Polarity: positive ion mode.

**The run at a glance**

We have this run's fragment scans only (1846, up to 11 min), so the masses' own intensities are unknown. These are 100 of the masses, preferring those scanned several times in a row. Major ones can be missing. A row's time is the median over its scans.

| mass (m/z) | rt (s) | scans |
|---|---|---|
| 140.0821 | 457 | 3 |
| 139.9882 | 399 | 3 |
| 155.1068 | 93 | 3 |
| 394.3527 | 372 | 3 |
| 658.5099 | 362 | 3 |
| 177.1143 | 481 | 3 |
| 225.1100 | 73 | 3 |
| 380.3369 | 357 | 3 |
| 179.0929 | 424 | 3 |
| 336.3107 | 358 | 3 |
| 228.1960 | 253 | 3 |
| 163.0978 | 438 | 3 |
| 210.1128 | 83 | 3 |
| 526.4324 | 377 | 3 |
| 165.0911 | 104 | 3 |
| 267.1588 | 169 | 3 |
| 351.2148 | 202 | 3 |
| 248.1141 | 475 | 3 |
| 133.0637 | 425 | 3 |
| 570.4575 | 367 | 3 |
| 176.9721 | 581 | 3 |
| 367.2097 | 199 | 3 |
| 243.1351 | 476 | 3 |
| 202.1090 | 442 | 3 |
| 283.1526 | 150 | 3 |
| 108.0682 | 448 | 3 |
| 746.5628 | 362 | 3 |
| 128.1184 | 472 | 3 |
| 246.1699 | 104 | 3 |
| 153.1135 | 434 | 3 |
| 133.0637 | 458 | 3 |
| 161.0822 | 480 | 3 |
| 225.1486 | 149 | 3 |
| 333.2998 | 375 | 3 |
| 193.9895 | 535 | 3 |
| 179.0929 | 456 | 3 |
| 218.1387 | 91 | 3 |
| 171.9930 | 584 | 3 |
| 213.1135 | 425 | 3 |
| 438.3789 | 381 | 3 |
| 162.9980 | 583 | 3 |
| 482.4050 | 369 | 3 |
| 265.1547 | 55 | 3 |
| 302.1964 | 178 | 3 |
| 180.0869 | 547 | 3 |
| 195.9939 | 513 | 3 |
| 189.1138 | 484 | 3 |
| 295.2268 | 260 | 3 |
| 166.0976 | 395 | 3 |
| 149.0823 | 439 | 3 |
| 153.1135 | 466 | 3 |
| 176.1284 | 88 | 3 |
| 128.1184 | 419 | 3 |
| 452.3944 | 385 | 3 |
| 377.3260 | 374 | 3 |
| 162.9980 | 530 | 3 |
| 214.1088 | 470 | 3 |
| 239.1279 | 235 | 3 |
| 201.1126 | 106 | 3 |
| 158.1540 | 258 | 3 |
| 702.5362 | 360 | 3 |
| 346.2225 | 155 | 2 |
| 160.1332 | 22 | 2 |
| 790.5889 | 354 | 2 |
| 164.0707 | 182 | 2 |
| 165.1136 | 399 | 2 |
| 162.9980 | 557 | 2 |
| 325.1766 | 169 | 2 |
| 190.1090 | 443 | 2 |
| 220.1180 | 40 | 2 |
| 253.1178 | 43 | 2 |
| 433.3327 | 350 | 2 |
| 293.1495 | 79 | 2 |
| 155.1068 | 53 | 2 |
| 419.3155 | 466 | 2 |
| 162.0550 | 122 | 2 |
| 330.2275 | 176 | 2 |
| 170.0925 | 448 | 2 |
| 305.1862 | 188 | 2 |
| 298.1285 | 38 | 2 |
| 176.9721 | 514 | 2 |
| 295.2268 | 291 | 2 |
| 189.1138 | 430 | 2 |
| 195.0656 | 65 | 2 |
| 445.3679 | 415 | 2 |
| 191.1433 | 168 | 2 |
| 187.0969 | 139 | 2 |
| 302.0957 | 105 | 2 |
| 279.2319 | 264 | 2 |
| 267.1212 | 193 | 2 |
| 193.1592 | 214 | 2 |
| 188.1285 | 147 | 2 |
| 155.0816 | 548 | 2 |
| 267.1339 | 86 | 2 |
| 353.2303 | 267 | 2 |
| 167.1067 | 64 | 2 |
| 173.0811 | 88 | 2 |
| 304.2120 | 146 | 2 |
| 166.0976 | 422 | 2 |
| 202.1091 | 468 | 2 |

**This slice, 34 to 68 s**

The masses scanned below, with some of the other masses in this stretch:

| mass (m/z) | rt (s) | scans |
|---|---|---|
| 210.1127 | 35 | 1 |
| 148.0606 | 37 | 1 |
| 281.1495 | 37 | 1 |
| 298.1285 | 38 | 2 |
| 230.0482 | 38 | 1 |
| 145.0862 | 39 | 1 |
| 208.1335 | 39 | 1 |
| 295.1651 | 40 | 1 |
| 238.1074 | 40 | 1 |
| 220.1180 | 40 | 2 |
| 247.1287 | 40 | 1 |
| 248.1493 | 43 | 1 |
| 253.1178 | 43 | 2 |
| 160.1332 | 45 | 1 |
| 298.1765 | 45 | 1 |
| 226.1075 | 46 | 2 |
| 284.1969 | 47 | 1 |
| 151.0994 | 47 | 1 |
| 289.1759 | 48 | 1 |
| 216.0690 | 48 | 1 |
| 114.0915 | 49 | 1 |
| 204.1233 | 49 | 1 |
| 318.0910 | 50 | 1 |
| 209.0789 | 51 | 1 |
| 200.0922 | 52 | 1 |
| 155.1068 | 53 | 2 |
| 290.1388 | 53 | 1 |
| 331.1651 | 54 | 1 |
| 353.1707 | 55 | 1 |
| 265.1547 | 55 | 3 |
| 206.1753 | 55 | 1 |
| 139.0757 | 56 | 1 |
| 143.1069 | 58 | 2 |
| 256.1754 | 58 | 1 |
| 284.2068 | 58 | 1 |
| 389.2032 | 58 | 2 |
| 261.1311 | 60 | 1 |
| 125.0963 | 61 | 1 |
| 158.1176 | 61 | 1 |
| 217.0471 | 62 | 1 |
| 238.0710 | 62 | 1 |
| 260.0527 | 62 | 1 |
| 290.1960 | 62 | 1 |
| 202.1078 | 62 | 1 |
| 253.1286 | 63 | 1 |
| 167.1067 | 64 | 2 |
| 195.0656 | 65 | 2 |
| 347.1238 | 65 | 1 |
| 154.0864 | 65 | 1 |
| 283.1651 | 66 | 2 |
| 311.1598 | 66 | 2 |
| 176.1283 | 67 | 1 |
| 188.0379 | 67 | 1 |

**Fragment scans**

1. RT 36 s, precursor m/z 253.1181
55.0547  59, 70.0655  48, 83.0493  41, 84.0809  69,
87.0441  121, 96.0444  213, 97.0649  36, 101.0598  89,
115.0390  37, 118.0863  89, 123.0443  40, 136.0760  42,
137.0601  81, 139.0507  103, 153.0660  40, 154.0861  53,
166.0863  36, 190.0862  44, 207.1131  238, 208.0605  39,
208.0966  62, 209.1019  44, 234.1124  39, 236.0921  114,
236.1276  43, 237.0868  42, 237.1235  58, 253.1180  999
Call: Likely formula C12H16N2O4 ([M+H]+, ion C12H17N2O4+).
Annotated peaks:
- 55.0547 = C4H7+
- 70.0655 = C4H8N+
- 83.0493 = C5H7O+
- 84.0809 = C5H10N+
- 87.0441 = C4H7O2+
- 96.0444 = C5H6NO+
- 97.0649 = C6H9O+
- 101.0598 = C5H9O2+
- 115.0390 = C5H7O3+
- 118.0863 = C5H12NO2+
- 123.0443 = C7H7O2+
- 136.0760 = C8H10NO+
- 137.0601 = C8H9O2+
- 139.0507 = C6H7N2O2+
- 153.0660 = C7H9N2O2+
- 154.0861 = C8H12NO2+ (loss of C4H5NO2)
- 166.0863 = C9H12NO2+ (loss of C3H5NO2)
- 190.0862 = C11H12NO2+ (loss of CH5NO2)
- 207.1131 = C11H15N2O2+ (loss of CH2O2)
- 208.0605 = C10H10NO4+ (loss of C2H7N)
- 208.0966 = C11H14NO3+ (loss of CH3NO)
- 236.0921 = C12H14NO4+ (loss of NH3)
- 237.0868 = C11H13N2O4+ (loss of CH4)
- 253.1180 = C12H17N2O4+ precursor

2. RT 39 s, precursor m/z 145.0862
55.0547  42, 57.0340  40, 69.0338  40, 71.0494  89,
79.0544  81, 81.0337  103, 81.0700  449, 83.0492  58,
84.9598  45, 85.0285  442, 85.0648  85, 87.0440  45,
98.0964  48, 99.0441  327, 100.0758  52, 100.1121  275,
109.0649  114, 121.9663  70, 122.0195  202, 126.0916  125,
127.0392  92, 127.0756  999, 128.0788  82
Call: Likely formula C7H12O3 ([M+H]+, ion C7H13O3+).
Structure candidates for C7H12O3 [M+H]+, most likely first:
- 3-(oxolan-2-yl)propanoic acid, O=C(O)CCC1CCCO1 (6%)
- 5-(2-hydroxypropyl)oxolan-2-one, CC(O)CC1CCC(=O)O1 (4%)
- other (90%)
Annotated peaks:
- 55.0547 = C4H7+ (loss of C3H6O3)
- 57.0340 = C3H5O+ (loss of C4H8O2)
- 69.0338 = C4H5O+ (loss of C3H8O2)
- 71.0494 = C4H7O+ (loss of C3H6O2)
- 79.0544 = C6H7+
- 81.0337 = C5H5O+
- 81.0700 = C6H9+ (loss of CH2O2 + H2O)
- 83.0492 = C5H7O+ (loss of C2H6O2)
- 85.0285 = C4H5O2+ (loss of C3H8O)
- 85.0648 = C5H9O+ (loss of C2H4O2)
- 87.0440 = C4H7O2+ (loss of C3H6O)
- 99.0441 = C5H7O2+ (loss of C2H6O)
- 109.0649 = C7H9O+ (loss of 2 H2O)
- 127.0756 = C7H11O2+ (loss of H2O)

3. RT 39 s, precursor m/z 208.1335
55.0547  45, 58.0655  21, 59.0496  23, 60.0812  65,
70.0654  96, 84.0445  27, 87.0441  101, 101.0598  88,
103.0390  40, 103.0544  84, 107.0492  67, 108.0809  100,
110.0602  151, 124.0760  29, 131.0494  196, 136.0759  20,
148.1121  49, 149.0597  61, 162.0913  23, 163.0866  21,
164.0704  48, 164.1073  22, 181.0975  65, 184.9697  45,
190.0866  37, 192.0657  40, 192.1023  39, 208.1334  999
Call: The ion is C12H18NO2+.
Annotated peaks:
- 55.0547 = C4H7+
- 58.0655 = C3H8N+
- 59.0496 = C3H7O+
- 60.0812 = C3H10N+
- 70.0654 = C4H8N+
- 84.0445 = C4H6NO+
- 87.0441 = C4H7O2+
- 101.0598 = C5H9O2+
- 103.0544 = C8H7+
- 107.0492 = C7H7O+
- 108.0809 = C7H10N+
- 110.0602 = C6H8NO+ (loss of C6H10O)
- 124.0760 = C7H10NO+ (loss of C5H8O)
- 131.0494 = C9H7O+
- 136.0759 = C8H10NO+ (loss of C4H8O)
- 148.1121 = C10H14N+ (loss of C2H4O2)
- 149.0597 = C9H9O2+ (loss of C3H9N)
- 162.0913 = C10H12NO+ (loss of C2H6O)
- 164.0704 = C9H10NO2+ (loss of C3H8)
- 164.1073 = C10H14NO+ (loss of C2H4O)
- 192.1023 = C11H14NO2+ (loss of CH4)
- 208.1334 = C12H18NO2+ precursor

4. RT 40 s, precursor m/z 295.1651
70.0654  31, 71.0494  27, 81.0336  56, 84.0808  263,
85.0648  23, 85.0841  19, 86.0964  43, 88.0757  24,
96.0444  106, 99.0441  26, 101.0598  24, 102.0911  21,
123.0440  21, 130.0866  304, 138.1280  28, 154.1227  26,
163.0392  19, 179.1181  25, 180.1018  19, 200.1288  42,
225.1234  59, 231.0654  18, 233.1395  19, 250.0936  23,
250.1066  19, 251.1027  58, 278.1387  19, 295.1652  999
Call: The ion is C15H23N2O4+. Class: Carboxylic acids and derivatives.
Annotated peaks:
- 70.0654 = C4H8N+
- 71.0494 = C4H7O+
- 81.0336 = C5H5O+
- 84.0808 = C5H10N+
- 85.0648 = C5H9O+
- 86.0964 = C5H12N+
- 88.0757 = C4H10NO+
- 96.0444 = C5H6NO+
- 99.0441 = C5H7O2+
- 101.0598 = C5H9O2+
- 102.0911 = C5H12NO+
- 123.0440 = C7H7O2+
- 130.0866 = C6H12NO2+
- 138.1280 = C9H16N+
- 154.1227 = C9H16NO+
- 163.0392 = C9H7O3+
- 179.1181 = C10H15N2O+
- 180.1018 = C10H14NO2+
- 200.1288 = C10H18NO3+ (loss of C5H5NO)
- 225.1234 = C11H17N2O3+ (loss of C4H6O)
- 251.1027 = C12H15N2O4+ (loss of C3H8)
- 278.1387 = C15H20NO4+ (loss of NH3)
- 295.1652 = C15H23N2O4+ precursor

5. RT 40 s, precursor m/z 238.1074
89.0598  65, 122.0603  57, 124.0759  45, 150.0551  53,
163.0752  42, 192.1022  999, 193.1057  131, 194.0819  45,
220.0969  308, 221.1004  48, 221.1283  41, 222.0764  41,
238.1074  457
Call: Likely formula C12H15NO4 ([M+H]+, ion C12H16NO4+).
Annotated peaks:
- 89.0598 = C4H9O2+
- 122.0603 = C7H8NO+
- 124.0759 = C7H10NO+
- 150.0551 = C8H8NO2+ (loss of C4H8O2)
- 163.0752 = C10H11O2+ (loss of C2H5NO2)
- 192.1022 = C11H14NO2+ (loss of CH2O2)
- 194.0819 = C10H12NO3+ (loss of C2H4O)
- 220.0969 = C12H14NO3+ (loss of H2O)
- 222.0764 = C11H12NO4+ (loss of CH4)
- 238.1074 = C12H16NO4+ precursor

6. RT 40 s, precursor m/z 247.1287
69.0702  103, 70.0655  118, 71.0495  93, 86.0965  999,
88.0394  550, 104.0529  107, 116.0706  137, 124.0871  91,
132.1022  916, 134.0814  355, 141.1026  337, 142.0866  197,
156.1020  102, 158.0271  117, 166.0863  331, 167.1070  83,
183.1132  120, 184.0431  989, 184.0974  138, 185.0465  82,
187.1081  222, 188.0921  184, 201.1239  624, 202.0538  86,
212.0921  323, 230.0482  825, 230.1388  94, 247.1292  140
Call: Likely formula C10H18N2O5 ([M+H]+, ion C10H19N2O5+).
Structure candidates for C10H18N2O5 [M+H]+, most likely first:
- Asp-Ile, CCC(C)C(NC(=O)C(N)CC(=O)O)C(=O)O (17%)
- aspartylleucine, CC(C)CC(NC(=O)C(N)CC(=O)O)C(=O)O (7%)
- other (76%)
Annotated peaks:
- 69.0702 = C5H9+
- 70.0655 = C4H8N+
- 71.0495 = C4H7O+
- 86.0965 = C5H12N+
- 88.0394 = C3H6NO2+
- 116.0706 = C5H10NO2+
- 132.1022 = C6H14NO2+
- 134.0814 = C5H12NO3+
- 141.1026 = C7H13N2O+
- 142.0866 = C7H12NO2+
- 156.1020 = C8H14NO2+ (loss of C2H5NO3)
- 166.0863 = C9H12NO2+
- 183.1132 = C9H15N2O2+ (loss of CH2O2 + H2O)
- 184.0974 = C9H14NO3+ (loss of CH5NO2)
- 187.1081 = C8H15N2O3+ (loss of C2H4O2)
- 188.0921 = C8H14NO4+ (loss of C2H5NO)
- 201.1239 = C9H17N2O3+ (loss of CH2O2)
- 212.0921 = C10H14NO4+ (loss of H2O + NH3)
- 247.1292 = C10H19N2O5+ precursor

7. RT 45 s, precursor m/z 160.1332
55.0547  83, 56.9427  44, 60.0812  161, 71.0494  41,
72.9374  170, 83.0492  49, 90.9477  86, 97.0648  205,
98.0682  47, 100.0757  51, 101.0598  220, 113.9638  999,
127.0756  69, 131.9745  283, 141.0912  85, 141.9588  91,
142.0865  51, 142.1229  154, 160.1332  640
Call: Ion formula probably C8H18NO2+. Some main peaks are unassigned, so the spectrum may be mixed.

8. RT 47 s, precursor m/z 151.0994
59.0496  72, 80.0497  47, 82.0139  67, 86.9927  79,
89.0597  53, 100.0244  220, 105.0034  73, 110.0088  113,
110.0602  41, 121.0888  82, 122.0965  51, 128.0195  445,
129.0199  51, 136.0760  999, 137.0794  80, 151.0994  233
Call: Fragments with one fitting formula: 136.0760 C8H10NO+, 122.0965 C8H12N+. Often a marker: 136.0760 (tyrosine immonium); isomers are possible.

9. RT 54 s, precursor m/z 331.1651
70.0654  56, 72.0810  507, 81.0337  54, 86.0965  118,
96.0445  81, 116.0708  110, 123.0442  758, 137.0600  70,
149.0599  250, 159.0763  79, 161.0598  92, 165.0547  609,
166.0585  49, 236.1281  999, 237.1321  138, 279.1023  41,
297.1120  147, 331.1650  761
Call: Ion formula probably C18H23N2O4+.
Annotated peaks:
- 70.0654 = C4H8N+
- 72.0810 = C4H10N+
- 81.0337 = C5H5O+
- 86.0965 = C5H12N+
- 96.0445 = C5H6NO+
- 116.0708 = C5H10NO2+
- 123.0442 = C7H7O2+
- 137.0600 = C8H9O2+
- 149.0599 = C9H9O2+
- 159.0763 = C6H11N2O3+
- 161.0598 = C10H9O2+
- 165.0547 = C9H9O3+
- 236.1281 = C13H18NO3+ (loss of C5H5NO)
- 331.1650 = C18H23N2O4+ precursor

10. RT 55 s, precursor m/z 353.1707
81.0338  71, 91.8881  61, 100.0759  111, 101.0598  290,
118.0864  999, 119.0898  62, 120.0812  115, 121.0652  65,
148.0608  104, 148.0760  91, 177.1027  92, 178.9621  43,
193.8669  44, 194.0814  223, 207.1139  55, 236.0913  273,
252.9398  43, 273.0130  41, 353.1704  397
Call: Ion formula probably C17H25N2O6+. Another ion of the same compound would help confirm this.
Annotated peaks:
- 81.0338 = C5H5O+
- 100.0759 = C5H10NO+
- 101.0598 = C5H9O2+
- 118.0864 = C5H12NO2+
- 120.0812 = C8H10N+
- 121.0652 = C8H9O+
- 148.0608 = C5H10NO4+
- 148.0760 = C9H10NO+
- 177.1027 = C10H13N2O+
- 194.0814 = C10H12NO3+
- 207.1139 = C11H15N2O2+
- 236.0913 = C12H14NO4+
- 353.1704 = C17H25N2O6+ precursor

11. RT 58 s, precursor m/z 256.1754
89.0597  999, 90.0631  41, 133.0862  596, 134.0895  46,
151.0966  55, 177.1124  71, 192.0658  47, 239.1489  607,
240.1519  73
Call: C10H22O6, seen as [M+NH4]+; assigned to pentaethylene glycol, OCCOCCOCCOCCOCCO. Class: Organooxygen compounds.
Structure candidates for C10H22O6 [M+NH4]+, most likely first:
- pentaethylene glycol, OCCOCCOCCOCCOCCO (91%)
- other (9%)
Annotated peaks:
- 89.0597 = C4H9O2+
- 133.0862 = C6H13O3+
- 151.0966 = C6H15O4+
- 177.1124 = C8H17O4+
- 239.1489 = C10H23O6+ (loss of NH3)

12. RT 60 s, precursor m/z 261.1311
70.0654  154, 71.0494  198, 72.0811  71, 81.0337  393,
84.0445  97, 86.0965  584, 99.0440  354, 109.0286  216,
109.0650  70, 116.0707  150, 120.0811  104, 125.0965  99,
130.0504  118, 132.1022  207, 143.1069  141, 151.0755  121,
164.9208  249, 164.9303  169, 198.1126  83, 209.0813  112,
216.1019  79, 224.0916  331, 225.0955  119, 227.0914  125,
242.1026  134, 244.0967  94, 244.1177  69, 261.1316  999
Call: Elutes with scan 11, and together they fit one molecule, C10H22O6, as [M+NH4]+ there and [M+Na]+ here. From this scan alone: Fragments with one fitting formula: 132.1022 C6H14NO2+, 125.0965 C8H13O+, 120.0811 C8H10N+, 116.0707 C5H10NO2+, 109.0650 C7H9O+, 86.0965 C5H12N+, 84.0445 C4H6NO+, 81.0337 C5H5O+, 72.0811 C4H10N+, 71.0494 C4H7O+, 70.0654 C4H8N+. Often a marker: 120.0811 (phenylalanine immonium), 86.0965 (leucine or isoleucine immonium), 84.0445 (glutamate or glutamine fragment); isomers are possible.

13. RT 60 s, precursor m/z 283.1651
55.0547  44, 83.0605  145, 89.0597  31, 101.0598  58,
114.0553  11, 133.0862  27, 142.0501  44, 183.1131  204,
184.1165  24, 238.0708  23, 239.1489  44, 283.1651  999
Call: Ion formula probably C14H23N2O4+. Another ion of the same compound would help confirm this.
Annotated peaks:
- 55.0547 = C4H7+
- 83.0605 = C4H7N2+
- 101.0598 = C5H9O2+
- 114.0553 = C5H8NO2+
- 142.0501 = C6H8NO3+
- 183.1131 = C9H15N2O2+
- 283.1651 = C14H23N2O4+ precursor

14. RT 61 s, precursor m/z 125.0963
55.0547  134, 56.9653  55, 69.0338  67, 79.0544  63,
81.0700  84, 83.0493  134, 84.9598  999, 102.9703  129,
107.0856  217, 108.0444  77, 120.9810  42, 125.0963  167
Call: Likely formula C8H12O ([M+H]+, ion C8H13O+). Some main peaks are unassigned, so the spectrum may be mixed.

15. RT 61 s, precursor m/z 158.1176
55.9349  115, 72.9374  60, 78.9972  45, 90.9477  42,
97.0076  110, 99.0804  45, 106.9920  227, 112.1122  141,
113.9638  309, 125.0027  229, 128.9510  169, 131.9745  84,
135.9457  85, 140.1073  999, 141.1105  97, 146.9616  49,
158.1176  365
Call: The ion is C8H16NO2+.

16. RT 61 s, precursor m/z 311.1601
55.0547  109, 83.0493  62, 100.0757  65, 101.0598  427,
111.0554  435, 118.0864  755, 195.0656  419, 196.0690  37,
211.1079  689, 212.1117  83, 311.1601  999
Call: Ion formula probably C15H23N2O5+. This scan alone may not settle the call.
Annotated peaks:
- 55.0547 = C4H7+
- 83.0493 = C5H7O+
- 100.0757 = C5H10NO+
- 101.0598 = C5H9O2+
- 111.0554 = C5H7N2O+
- 118.0864 = C5H12NO2+
- 195.0656 = C10H11O4+
- 211.1079 = C10H15N2O3+
- 311.1601 = C15H23N2O5+ precursor

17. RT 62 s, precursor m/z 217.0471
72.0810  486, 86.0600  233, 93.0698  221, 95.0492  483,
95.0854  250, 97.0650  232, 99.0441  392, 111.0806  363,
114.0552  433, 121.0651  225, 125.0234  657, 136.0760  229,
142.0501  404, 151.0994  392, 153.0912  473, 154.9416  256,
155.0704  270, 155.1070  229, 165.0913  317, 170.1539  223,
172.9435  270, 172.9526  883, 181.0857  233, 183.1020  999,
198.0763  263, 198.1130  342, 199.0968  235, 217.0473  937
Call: Ion formula probably C10H10NaO4+. Another ion of the same compound would help confirm this. Some main peaks are unassigned, so the spectrum may be mixed.

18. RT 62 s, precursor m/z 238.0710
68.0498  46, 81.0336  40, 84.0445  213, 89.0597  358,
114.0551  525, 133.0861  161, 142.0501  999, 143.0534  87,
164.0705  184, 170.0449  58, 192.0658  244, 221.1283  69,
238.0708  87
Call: Tentatively O=C(CN1C(=O)CCC1C(=O)O)c1ccco1 (C11H11NO5, [M+H]+). Class: Carboxylic acids and derivatives.
Structure candidates for C11H11NO5 [M+H]+, most likely first:
- O=C(CN1C(=O)CCC1C(=O)O)c1ccco1 (68%)
- other (32%)
Annotated peaks:
- 68.0498 = C4H6N+
- 81.0336 = C5H5O+
- 84.0445 = C4H6NO+
- 114.0551 = C5H8NO2+
- 142.0501 = C6H8NO3+ (loss of C5H4O2)
- 164.0705 = C9H10NO2+ (loss of C2H2O3)
- 170.0449 = C7H8NO4+ (loss of C4H4O)
- 192.0658 = C10H10NO3+ (loss of CH2O2)
- 238.0708 = C11H12NO5+ precursor

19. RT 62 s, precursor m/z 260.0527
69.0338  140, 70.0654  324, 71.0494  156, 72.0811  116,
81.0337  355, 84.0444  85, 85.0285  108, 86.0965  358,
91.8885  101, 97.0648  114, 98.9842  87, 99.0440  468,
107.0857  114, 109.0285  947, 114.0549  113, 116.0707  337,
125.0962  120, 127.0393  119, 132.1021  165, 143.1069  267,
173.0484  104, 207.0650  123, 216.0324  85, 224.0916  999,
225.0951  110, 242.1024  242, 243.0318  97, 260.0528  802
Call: Elutes with scan 18, and the two masses fit one molecule, C11H11NO5, as [M+H]+ there and [M+Na]+ here. So this ion is probably C11H11NNaO5+.
Annotated peaks:
- 69.0338 = C4H5O+
- 70.0654 = C4H8N+
- 71.0494 = C4H7O+
- 81.0337 = C5H5O+
- 84.0444 = C4H6NO+
- 85.0285 = C4H5O2+
- 97.0648 = C6H9O+
- 99.0440 = C5H7O2+
- 107.0857 = C8H11+
- 109.0285 = C6H5O2+
- 114.0549 = C5H8NO2+
- 127.0393 = C6H7O3+
- 207.0650 = C11H11O4+ (loss of NNaO)
- 260.0528 = C11H11NNaO5+ precursor

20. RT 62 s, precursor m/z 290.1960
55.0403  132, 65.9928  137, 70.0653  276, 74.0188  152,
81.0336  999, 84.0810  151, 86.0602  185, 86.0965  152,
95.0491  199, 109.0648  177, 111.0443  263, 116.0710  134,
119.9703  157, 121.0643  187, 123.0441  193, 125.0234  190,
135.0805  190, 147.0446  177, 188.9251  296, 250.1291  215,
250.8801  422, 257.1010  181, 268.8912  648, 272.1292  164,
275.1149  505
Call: Fragments with one fitting formula: 116.0710 C5H10NO2+, 86.0965 C5H12N+, 86.0602 C4H8NO+, 84.0810 C5H10N+, 81.0336 C5H5O+, 70.0653 C4H8N+. Often a marker: 86.0965 (leucine or isoleucine immonium), 84.0810 (lysine or pipecolate immonium), 70.0653 (proline immonium); isomers are possible.

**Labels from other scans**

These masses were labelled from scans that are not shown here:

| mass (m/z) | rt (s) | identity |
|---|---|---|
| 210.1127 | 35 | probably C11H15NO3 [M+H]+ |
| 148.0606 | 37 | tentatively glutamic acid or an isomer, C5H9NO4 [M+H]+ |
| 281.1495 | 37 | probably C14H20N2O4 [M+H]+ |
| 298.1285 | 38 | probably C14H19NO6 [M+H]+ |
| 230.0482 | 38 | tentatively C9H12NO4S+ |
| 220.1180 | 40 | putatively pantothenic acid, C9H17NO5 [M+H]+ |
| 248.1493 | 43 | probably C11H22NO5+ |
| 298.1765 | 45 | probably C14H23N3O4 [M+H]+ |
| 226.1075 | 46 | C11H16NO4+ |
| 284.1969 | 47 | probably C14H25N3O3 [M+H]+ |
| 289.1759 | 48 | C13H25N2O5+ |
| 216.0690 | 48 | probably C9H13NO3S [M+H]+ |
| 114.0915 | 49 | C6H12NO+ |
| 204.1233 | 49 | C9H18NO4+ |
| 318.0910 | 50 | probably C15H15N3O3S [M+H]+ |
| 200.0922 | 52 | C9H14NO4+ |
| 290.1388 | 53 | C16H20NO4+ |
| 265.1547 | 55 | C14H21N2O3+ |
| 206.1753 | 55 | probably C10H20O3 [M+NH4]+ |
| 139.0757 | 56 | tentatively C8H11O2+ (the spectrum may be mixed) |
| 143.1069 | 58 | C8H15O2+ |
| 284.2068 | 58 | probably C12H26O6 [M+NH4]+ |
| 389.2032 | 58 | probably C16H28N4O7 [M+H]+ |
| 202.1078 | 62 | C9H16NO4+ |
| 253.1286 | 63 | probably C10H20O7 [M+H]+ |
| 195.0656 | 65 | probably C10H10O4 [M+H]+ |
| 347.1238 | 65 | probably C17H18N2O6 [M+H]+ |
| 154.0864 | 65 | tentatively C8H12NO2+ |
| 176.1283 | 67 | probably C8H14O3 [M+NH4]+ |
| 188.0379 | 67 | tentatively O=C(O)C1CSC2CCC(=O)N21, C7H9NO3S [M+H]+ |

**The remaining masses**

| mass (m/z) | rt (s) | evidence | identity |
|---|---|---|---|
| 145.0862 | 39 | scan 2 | probably C7H12O3 [M+H]+ |
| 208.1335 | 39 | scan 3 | C12H18NO2+ |
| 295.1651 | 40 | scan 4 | C15H23N2O4+ |
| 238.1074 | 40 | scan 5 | probably C12H15NO4 [M+H]+ |
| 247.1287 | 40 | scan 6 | probably C10H18N2O5 [M+H]+ |
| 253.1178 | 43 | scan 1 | probably C12H16N2O4 [M+H]+ |
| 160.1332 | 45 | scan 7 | tentatively C8H18NO2+ (the spectrum may be mixed) |
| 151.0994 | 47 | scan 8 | unknown |
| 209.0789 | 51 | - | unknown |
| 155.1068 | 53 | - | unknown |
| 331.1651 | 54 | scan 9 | tentatively C18H23N2O4+ |
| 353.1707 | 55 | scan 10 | tentatively C17H25N2O6+ |
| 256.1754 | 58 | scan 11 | pentaethylene glycol, C10H22O6 [M+NH4]+, usually a lab contaminant |
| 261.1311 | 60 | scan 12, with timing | probably [M+Na]+ of the molecule that gives 256.1754 (pentaethylene glycol), usually a lab contaminant |
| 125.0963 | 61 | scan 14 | probably C8H12O [M+H]+ (the spectrum may be mixed) |
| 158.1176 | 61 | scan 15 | probably C8H16NO2+ |
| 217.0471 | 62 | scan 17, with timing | probably [M+Na]+ of the molecule that gives 195.0656 (C10H10O4) |
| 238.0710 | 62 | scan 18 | tentatively O=C(CN1C(=O)CCC1C(=O)O)c1ccco1, C11H11NO5 [M+H]+ |
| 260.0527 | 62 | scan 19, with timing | probably [M+Na]+ of the molecule that gives 238.0710 (tentatively O=C(CN1C(=O)CCC1C(=O)O)c1ccco1) |
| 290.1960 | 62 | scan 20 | unknown |
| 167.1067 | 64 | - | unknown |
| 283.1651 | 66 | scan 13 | tentatively C14H23N2O4+ |
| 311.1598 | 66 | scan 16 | tentatively C15H23N2O5+ |

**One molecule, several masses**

- At 58 s, 2 masses probably come from one molecule, pentaethylene glycol (C10H22O6), usually a lab contaminant: 256.1754 [M+NH4]+ and 261.1311 [M+Na]+.
- At 62 s, 2 masses probably come from one molecule, tentatively O=C(CN1C(=O)CCC1C(=O)O)c1ccco1 (C11H11NO5): 238.0710 [M+H]+ and 260.0527 [M+Na]+.
- At 65 s, 2 masses probably come from one molecule, C10H10O4: 195.0656 [M+H]+ and 217.0471 [M+Na]+.